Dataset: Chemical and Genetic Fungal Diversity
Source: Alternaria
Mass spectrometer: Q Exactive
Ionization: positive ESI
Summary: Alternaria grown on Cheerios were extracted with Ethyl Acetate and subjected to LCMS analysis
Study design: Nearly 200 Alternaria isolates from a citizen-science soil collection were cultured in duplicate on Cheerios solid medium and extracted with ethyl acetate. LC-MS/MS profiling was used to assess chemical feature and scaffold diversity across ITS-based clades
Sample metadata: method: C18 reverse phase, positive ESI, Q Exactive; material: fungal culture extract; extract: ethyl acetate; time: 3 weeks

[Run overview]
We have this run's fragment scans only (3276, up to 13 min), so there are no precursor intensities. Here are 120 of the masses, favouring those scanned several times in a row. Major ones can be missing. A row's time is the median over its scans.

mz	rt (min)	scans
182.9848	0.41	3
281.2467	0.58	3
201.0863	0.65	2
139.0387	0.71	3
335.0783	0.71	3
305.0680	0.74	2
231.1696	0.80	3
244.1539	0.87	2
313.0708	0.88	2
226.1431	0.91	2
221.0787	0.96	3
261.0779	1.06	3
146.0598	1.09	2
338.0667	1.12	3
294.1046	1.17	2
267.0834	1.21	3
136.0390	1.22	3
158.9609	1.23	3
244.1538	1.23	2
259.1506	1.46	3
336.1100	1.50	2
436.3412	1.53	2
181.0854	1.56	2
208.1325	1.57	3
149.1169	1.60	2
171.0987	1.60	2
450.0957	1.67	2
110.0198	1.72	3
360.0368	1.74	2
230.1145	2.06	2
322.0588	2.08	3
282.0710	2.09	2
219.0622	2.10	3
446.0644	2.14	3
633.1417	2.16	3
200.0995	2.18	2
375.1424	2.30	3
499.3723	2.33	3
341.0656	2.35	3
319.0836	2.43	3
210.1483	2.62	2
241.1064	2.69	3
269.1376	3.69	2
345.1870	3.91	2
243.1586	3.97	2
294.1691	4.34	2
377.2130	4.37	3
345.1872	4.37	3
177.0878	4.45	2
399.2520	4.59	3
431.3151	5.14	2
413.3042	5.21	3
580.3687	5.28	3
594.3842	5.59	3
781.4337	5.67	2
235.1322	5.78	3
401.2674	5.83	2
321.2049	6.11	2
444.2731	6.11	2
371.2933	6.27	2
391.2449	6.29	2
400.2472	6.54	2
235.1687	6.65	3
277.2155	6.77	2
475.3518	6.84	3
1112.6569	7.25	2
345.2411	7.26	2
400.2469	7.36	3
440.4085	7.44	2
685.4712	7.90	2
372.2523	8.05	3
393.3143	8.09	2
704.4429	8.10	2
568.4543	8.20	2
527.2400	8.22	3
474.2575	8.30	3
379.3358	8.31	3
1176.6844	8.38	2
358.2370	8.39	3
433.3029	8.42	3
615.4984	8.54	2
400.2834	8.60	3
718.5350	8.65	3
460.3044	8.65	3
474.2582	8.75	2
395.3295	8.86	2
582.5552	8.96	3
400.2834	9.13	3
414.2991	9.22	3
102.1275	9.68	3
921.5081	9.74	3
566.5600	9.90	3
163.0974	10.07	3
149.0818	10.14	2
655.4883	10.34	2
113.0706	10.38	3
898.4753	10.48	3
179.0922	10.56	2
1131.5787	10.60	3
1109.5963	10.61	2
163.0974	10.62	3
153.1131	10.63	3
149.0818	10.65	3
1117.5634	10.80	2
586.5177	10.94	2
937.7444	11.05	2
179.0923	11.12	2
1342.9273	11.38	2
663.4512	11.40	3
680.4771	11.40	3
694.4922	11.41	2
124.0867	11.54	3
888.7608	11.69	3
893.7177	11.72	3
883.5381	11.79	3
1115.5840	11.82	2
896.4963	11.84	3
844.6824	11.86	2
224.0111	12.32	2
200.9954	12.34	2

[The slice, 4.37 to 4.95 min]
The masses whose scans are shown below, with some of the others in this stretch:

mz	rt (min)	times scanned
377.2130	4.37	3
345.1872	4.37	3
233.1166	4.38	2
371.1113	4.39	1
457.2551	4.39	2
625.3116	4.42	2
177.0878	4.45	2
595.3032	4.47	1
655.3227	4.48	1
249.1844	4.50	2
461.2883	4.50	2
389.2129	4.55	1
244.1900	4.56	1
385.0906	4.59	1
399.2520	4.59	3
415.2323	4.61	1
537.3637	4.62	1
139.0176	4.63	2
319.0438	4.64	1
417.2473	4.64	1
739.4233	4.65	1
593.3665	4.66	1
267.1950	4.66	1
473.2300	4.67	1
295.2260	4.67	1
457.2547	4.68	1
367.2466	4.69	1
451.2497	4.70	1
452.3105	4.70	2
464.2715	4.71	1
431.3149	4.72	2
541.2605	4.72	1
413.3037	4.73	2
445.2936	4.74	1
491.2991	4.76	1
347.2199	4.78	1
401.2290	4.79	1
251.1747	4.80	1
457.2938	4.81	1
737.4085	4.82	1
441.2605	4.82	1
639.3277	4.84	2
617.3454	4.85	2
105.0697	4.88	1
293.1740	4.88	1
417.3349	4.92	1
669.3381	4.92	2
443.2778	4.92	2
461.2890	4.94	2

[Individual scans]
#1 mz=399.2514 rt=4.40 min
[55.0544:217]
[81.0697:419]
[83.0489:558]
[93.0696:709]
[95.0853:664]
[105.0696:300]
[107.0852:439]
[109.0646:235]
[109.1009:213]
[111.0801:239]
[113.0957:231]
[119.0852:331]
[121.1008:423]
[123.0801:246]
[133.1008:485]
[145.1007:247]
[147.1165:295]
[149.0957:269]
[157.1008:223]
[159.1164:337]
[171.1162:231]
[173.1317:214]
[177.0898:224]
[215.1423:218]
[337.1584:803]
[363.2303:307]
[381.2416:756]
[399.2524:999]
Mass differences fit H2O to 381.2416, 2 H2O to 363.2303. Fragments: 381.2416 C25H33O3+, 93.0696 C7H9+. Ion formula C25H35O4+; adduct and structure open. Estimated probability 1.00.

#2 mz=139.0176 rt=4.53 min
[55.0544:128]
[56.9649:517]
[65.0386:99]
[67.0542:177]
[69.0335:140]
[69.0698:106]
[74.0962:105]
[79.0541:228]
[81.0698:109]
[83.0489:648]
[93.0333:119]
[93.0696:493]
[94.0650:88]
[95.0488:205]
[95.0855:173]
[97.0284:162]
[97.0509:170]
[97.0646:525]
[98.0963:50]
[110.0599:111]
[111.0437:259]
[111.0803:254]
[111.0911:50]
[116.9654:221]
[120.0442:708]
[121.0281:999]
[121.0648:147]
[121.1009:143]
Probably not a sample metabolite as such: calcium adduct ion, CaC4H7N2O+. This scan alone may not settle the call. Estimated probability 0.77.

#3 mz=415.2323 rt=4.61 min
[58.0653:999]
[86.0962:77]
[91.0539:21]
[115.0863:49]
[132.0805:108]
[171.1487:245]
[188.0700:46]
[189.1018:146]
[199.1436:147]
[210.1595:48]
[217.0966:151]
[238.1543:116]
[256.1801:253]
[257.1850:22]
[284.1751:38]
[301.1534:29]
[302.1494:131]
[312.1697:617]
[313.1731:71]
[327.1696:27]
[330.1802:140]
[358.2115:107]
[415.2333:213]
Fragments: 312.1697 C18H22N3O2+, 256.1801 C16H22N3+, 171.1487 C9H19N2O+, 58.0653 C3H8N+. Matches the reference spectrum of Tentoxin. Formula C22H30N4O4, ion [M+H]+, structure CC(C)CC1NC(=O)C(C)N(C)C(=O)CNC(=O)C(=Cc2ccccc2)N(C)C1=O. Stereochemistry is not determined.

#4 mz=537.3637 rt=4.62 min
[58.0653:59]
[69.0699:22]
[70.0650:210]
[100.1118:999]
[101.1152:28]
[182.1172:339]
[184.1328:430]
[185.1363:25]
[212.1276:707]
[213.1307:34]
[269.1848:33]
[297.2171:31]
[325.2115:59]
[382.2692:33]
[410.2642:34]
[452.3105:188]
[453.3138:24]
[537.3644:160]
Peaks explained: 212.1276 C11H18NO3+, 184.1328 C10H18NO2+, 182.1172 C10H16NO2+, 100.1118 C6H14N+. Likely formula C28H48N4O6 ([M+H]+, ion C28H49N4O6+). Estimated probability 0.93. Class: Peptidomimetics.

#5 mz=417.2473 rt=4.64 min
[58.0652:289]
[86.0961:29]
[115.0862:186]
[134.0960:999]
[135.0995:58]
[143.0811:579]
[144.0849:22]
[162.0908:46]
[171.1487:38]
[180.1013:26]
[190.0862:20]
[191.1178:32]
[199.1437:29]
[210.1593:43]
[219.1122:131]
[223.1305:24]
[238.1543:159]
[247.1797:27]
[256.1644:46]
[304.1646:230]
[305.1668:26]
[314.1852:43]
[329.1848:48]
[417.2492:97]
Fragments: 143.0811 C6H11N2O2+, 134.0960 C9H12N+, 58.0652 C3H8N+. Likely formula C22H32N4O4 ([M+H]+, ion C22H33N4O4+). Estimated probability 1.00.
Chance of each structure for C22H32N4O4 [M+H]+:
  CC(C)CC1N=C(O)C(C)N(C)C(=O)CN=C(O)C(Cc2ccccc2)N(C)C1=O, p=0.14
  CC(C)CC1NC(=O)C(Cc2ccccc2)N(C)C(=O)CNC(=O)C(C)N(C)C1=O (in silico), p=0.03
  other, p=0.83

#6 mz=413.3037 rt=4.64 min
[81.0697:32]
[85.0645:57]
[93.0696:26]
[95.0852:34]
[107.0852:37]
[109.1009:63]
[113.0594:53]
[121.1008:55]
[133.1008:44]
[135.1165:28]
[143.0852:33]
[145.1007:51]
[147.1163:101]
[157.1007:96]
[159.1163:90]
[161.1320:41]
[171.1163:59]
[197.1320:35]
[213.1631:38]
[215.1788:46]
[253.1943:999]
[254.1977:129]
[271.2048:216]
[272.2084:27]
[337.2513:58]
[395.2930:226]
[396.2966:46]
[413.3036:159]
Assigned ions: 395.2930 C27H39O2+, 253.1943 C19H25+. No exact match. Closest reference: diosgenin, CC1CCC2(OC1)OC1CC3C4CC=C5CC(O)CCC5(C)C4CCC3(C)C1C2C ([M+H-H2O]+ 397.3101), shifted by +15.9949 (+O). That gives C27H41O3+. The formula is firmer than the structure.

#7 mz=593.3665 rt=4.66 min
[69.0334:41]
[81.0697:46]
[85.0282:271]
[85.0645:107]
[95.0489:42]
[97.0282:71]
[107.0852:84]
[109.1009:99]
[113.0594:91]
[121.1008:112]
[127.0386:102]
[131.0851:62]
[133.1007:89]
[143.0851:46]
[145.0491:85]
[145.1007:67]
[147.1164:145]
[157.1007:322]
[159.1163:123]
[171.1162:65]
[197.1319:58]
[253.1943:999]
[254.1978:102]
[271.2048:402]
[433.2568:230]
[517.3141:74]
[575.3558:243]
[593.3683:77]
Fragment formulas: 271.2048 C19H27O+, 253.1943 C19H25+. Ion formula C33H53O9+; adduct and structure open. Estimated probability 1.00.

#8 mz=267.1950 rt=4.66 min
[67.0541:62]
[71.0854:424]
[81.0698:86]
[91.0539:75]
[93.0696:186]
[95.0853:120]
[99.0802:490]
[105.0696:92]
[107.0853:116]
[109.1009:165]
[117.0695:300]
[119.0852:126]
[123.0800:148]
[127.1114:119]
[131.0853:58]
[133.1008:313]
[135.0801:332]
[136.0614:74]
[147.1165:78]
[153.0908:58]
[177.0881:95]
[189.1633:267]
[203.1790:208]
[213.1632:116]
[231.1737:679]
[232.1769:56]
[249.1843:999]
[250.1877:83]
Fragment formulas: 249.1843 C16H25O2+, 231.1737 C16H23O+. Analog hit: FA 18:2;O | [M+H]+ | delta -30.0470 | -C2H6. Ion C16H27O3+, neutral C16H26O3. Treat the relationship as a lead only.

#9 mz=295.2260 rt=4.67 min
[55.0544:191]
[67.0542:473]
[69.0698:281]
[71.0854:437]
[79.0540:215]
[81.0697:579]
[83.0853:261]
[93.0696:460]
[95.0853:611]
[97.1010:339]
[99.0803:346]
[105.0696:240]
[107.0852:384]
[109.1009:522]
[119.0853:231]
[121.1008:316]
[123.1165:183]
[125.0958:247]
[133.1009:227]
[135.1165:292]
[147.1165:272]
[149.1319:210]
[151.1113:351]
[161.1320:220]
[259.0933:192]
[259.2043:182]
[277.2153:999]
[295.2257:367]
Fragment formulas: 277.2153 C18H29O2+, 95.0853 C7H11+, 81.0697 C6H9+. Ion formula C18H31O3+; adduct and structure open. Estimated probability 1.00.

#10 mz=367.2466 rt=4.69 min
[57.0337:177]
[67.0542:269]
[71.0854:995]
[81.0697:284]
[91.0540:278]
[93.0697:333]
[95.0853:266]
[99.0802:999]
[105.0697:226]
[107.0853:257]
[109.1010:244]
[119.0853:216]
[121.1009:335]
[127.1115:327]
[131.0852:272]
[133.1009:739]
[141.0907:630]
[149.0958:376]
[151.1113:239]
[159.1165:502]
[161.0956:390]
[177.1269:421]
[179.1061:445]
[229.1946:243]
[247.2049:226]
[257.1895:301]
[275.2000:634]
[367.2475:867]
Assigned product ions: 275.2000 C18H27O2+, 159.1165 C12H15+, 141.0907 C8H13O2+, 133.1009 C10H13+, 99.0802 C6H11O+, 71.0854 C5H11+. Ion formula C21H35O5+; adduct and structure open. Estimated probability 1.00.

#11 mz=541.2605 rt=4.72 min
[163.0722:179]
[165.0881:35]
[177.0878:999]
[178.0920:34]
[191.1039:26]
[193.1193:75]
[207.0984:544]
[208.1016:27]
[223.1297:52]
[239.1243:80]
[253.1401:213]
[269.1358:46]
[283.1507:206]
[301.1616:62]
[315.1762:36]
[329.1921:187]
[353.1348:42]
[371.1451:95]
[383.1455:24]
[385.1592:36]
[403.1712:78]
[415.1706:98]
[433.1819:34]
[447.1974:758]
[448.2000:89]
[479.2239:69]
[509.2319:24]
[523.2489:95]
No confident formula. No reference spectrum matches.

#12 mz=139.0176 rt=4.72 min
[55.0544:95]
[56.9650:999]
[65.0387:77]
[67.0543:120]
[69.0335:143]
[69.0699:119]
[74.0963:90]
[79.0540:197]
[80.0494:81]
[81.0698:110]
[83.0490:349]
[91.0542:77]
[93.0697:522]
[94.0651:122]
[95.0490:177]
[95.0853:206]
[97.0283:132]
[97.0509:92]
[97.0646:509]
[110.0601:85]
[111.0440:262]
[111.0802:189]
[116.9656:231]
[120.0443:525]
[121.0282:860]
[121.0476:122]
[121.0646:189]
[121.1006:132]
Probably not a sample metabolite as such: calcium adduct ion, CaC4H7N2O+. This scan alone may not settle the call. Estimated probability 0.77.

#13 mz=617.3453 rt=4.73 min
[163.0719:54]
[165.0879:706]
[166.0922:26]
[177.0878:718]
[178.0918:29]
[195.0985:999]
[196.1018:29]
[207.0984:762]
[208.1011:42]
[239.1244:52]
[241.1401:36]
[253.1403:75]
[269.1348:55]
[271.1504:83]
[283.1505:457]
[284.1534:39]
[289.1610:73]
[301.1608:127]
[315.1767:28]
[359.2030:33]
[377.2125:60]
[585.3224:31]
Fragments: 207.0984 C8H11N6O+, 195.0985 C7H11N6O+. Best ion formula, uncertain: C23H45N12O8+. Estimated probability 0.60.
Chance of each structure for C23H44N12O8 [M+H]+:
  COCN(COC)c1nc(NCNc2nc(N(COC)COC)nc(N(COC)COC)n2)nc(N(COC)COC)n1, p=0.21
  other, p=0.79

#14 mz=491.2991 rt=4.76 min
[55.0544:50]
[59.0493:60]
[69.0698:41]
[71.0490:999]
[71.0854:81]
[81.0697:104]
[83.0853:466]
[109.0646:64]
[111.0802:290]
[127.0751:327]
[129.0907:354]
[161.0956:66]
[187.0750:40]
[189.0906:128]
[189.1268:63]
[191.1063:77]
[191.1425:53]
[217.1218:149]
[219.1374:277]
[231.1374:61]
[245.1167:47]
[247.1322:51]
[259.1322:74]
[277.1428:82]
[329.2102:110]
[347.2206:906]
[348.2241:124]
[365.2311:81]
Fragments: 347.2206 C21H31O4+, 71.0490 C4H7O+. Best ion formula, uncertain: C28H43O7+. Estimated probability 0.81.

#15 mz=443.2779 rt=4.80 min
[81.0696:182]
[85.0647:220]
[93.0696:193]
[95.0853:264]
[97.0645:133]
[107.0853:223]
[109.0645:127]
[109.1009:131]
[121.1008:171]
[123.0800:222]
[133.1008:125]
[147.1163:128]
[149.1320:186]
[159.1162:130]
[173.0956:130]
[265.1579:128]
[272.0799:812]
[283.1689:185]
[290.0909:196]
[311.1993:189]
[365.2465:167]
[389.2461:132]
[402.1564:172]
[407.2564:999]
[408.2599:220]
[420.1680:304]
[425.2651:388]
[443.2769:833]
Mass differences fit 2 H2O to 407.2564, 3 H2O to 389.2461. Assigned product ions: 407.2564 C27H35O3+, 123.0800 C8H11O+, 107.0853 C8H11+, 95.0853 C7H11+, 93.0696 C7H9+, 85.0647 C5H9O+. Best ion formula, uncertain: C27H39O5+. Estimated probability 0.76.

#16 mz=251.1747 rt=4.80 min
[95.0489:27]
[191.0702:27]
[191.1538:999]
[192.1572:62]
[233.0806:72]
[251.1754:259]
Mass differences fit C2H4O2 to 191.1538. Best ion formula, uncertain: C14H23N2O2+. Estimated probability 0.84.

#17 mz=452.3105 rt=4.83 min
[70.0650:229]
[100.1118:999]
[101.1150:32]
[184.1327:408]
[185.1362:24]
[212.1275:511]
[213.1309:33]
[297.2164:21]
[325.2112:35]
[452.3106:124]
Assigned ions: 212.1275 C11H18NO3+, 184.1327 C10H18NO2+, 100.1118 C6H14N+, 70.0650 C4H8N+. Likely formula C24H41N3O5 ([M+H]+, ion C24H42N3O5+). Estimated probability 0.81. Class: Peptidomimetics.

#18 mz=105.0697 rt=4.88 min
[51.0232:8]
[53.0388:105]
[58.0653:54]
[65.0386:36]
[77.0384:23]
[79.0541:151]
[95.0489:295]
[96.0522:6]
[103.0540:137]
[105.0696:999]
Ion formula C8H9+; adduct and structure open.

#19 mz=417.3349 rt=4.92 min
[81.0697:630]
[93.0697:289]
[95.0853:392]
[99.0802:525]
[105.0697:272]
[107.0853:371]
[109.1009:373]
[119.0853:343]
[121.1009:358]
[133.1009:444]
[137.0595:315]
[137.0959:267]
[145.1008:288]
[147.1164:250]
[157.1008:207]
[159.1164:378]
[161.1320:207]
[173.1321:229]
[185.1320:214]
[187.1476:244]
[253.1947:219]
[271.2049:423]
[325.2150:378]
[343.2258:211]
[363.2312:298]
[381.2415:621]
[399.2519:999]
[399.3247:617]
Mass differences fit H2O to 399.3247. Fragments: 399.3247 C27H43O2+, 81.0697 C6H9+. Ion formula C27H45O3+; adduct and structure open. Estimated probability 0.98.
Chance of each structure for C27H44O3 [M+H]+:
  C=C1CCC(O)CC1=CC=C1CCCC2(C)C1CCC2C(C)(O)C(O)CCC(C)C, p=0.16
  22,25-dihydroxyvitamin D3, C=C1CCC(O)CC1=CC=C1CCCC2(C)C1CCC2C(C)C(O)CCC(C)(C)O, p=0.07
  20S,24S-dihydroxycholecalciferol, C=C1CCC(O)CC1=CC=C1CCCC2(C)C1CCC2C(C)(O)CCC(O)C(C)C, p=0.04
  20S,23-dihydroxycholecalciferol, C=C1CCC(O)CC1=CC=C1CCCC2(C)C1CCC2C(C)(O)CC(O)CC(C)C, p=0.04
  Secalciferol, C=C1CCC(O)CC1=CC=C1CCCC2(C)C1CCC2C(C)CCC(O)C(C)(C)O, p=0.04
  other, p=0.65

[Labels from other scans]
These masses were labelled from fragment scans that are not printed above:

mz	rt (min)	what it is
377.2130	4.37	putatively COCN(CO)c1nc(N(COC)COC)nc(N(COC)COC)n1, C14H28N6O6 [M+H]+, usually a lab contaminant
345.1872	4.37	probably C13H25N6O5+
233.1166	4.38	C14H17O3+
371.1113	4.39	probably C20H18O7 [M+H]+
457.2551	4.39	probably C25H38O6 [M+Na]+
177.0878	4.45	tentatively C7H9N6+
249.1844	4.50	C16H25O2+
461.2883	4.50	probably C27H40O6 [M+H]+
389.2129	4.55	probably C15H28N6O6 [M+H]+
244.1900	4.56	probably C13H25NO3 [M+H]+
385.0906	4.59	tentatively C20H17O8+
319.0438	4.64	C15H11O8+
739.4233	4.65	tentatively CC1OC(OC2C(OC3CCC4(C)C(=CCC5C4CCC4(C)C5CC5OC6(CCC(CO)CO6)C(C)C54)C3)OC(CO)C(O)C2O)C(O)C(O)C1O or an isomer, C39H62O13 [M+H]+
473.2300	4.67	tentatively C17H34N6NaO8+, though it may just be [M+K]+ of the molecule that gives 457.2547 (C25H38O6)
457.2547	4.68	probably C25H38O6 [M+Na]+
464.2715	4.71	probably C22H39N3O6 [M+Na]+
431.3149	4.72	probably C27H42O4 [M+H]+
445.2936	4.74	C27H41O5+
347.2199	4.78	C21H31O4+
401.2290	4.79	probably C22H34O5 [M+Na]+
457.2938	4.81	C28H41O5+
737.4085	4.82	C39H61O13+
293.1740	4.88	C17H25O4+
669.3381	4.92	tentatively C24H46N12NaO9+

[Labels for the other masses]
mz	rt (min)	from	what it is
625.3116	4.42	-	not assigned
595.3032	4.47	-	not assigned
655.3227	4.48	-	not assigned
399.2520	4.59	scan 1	C25H35O4+
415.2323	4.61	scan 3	putatively Tentoxin or an isomer, C22H30N4O4 [M+H]+
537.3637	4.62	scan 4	probably C28H48N4O6 [M+H]+
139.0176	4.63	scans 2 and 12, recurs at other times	probably a calcium adduct ion (perhaps background, or a peak's tail)
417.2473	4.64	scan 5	probably C22H32N4O4 [M+H]+
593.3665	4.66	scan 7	C33H53O9+
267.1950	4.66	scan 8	probably C16H26O3 [M+H]+
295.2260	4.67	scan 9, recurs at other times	C18H31O3+ (perhaps background, or a peak's tail)
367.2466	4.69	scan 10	C21H35O5+
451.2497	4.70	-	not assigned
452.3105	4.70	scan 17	probably C24H41N3O5 [M+H]+
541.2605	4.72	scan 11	not assigned
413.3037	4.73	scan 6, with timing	probably [M+H-H2O]+ of the molecule that gives 431.3149 (C27H42O4)
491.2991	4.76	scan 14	tentatively C28H43O7+
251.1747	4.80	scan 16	tentatively C14H23N2O2+
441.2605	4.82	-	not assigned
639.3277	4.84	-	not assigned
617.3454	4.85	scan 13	tentatively C23H45N12O8+
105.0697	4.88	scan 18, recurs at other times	probably C8H9+ (perhaps background, or a peak's tail)
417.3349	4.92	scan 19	C27H45O3+
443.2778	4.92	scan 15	tentatively C27H39O5+
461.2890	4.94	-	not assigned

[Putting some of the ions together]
- At 4.72 min, 2 masses probably come from one molecule, C27H42O4: 431.3149 [M+H]+ and 413.3037 [M+H-H2O]+.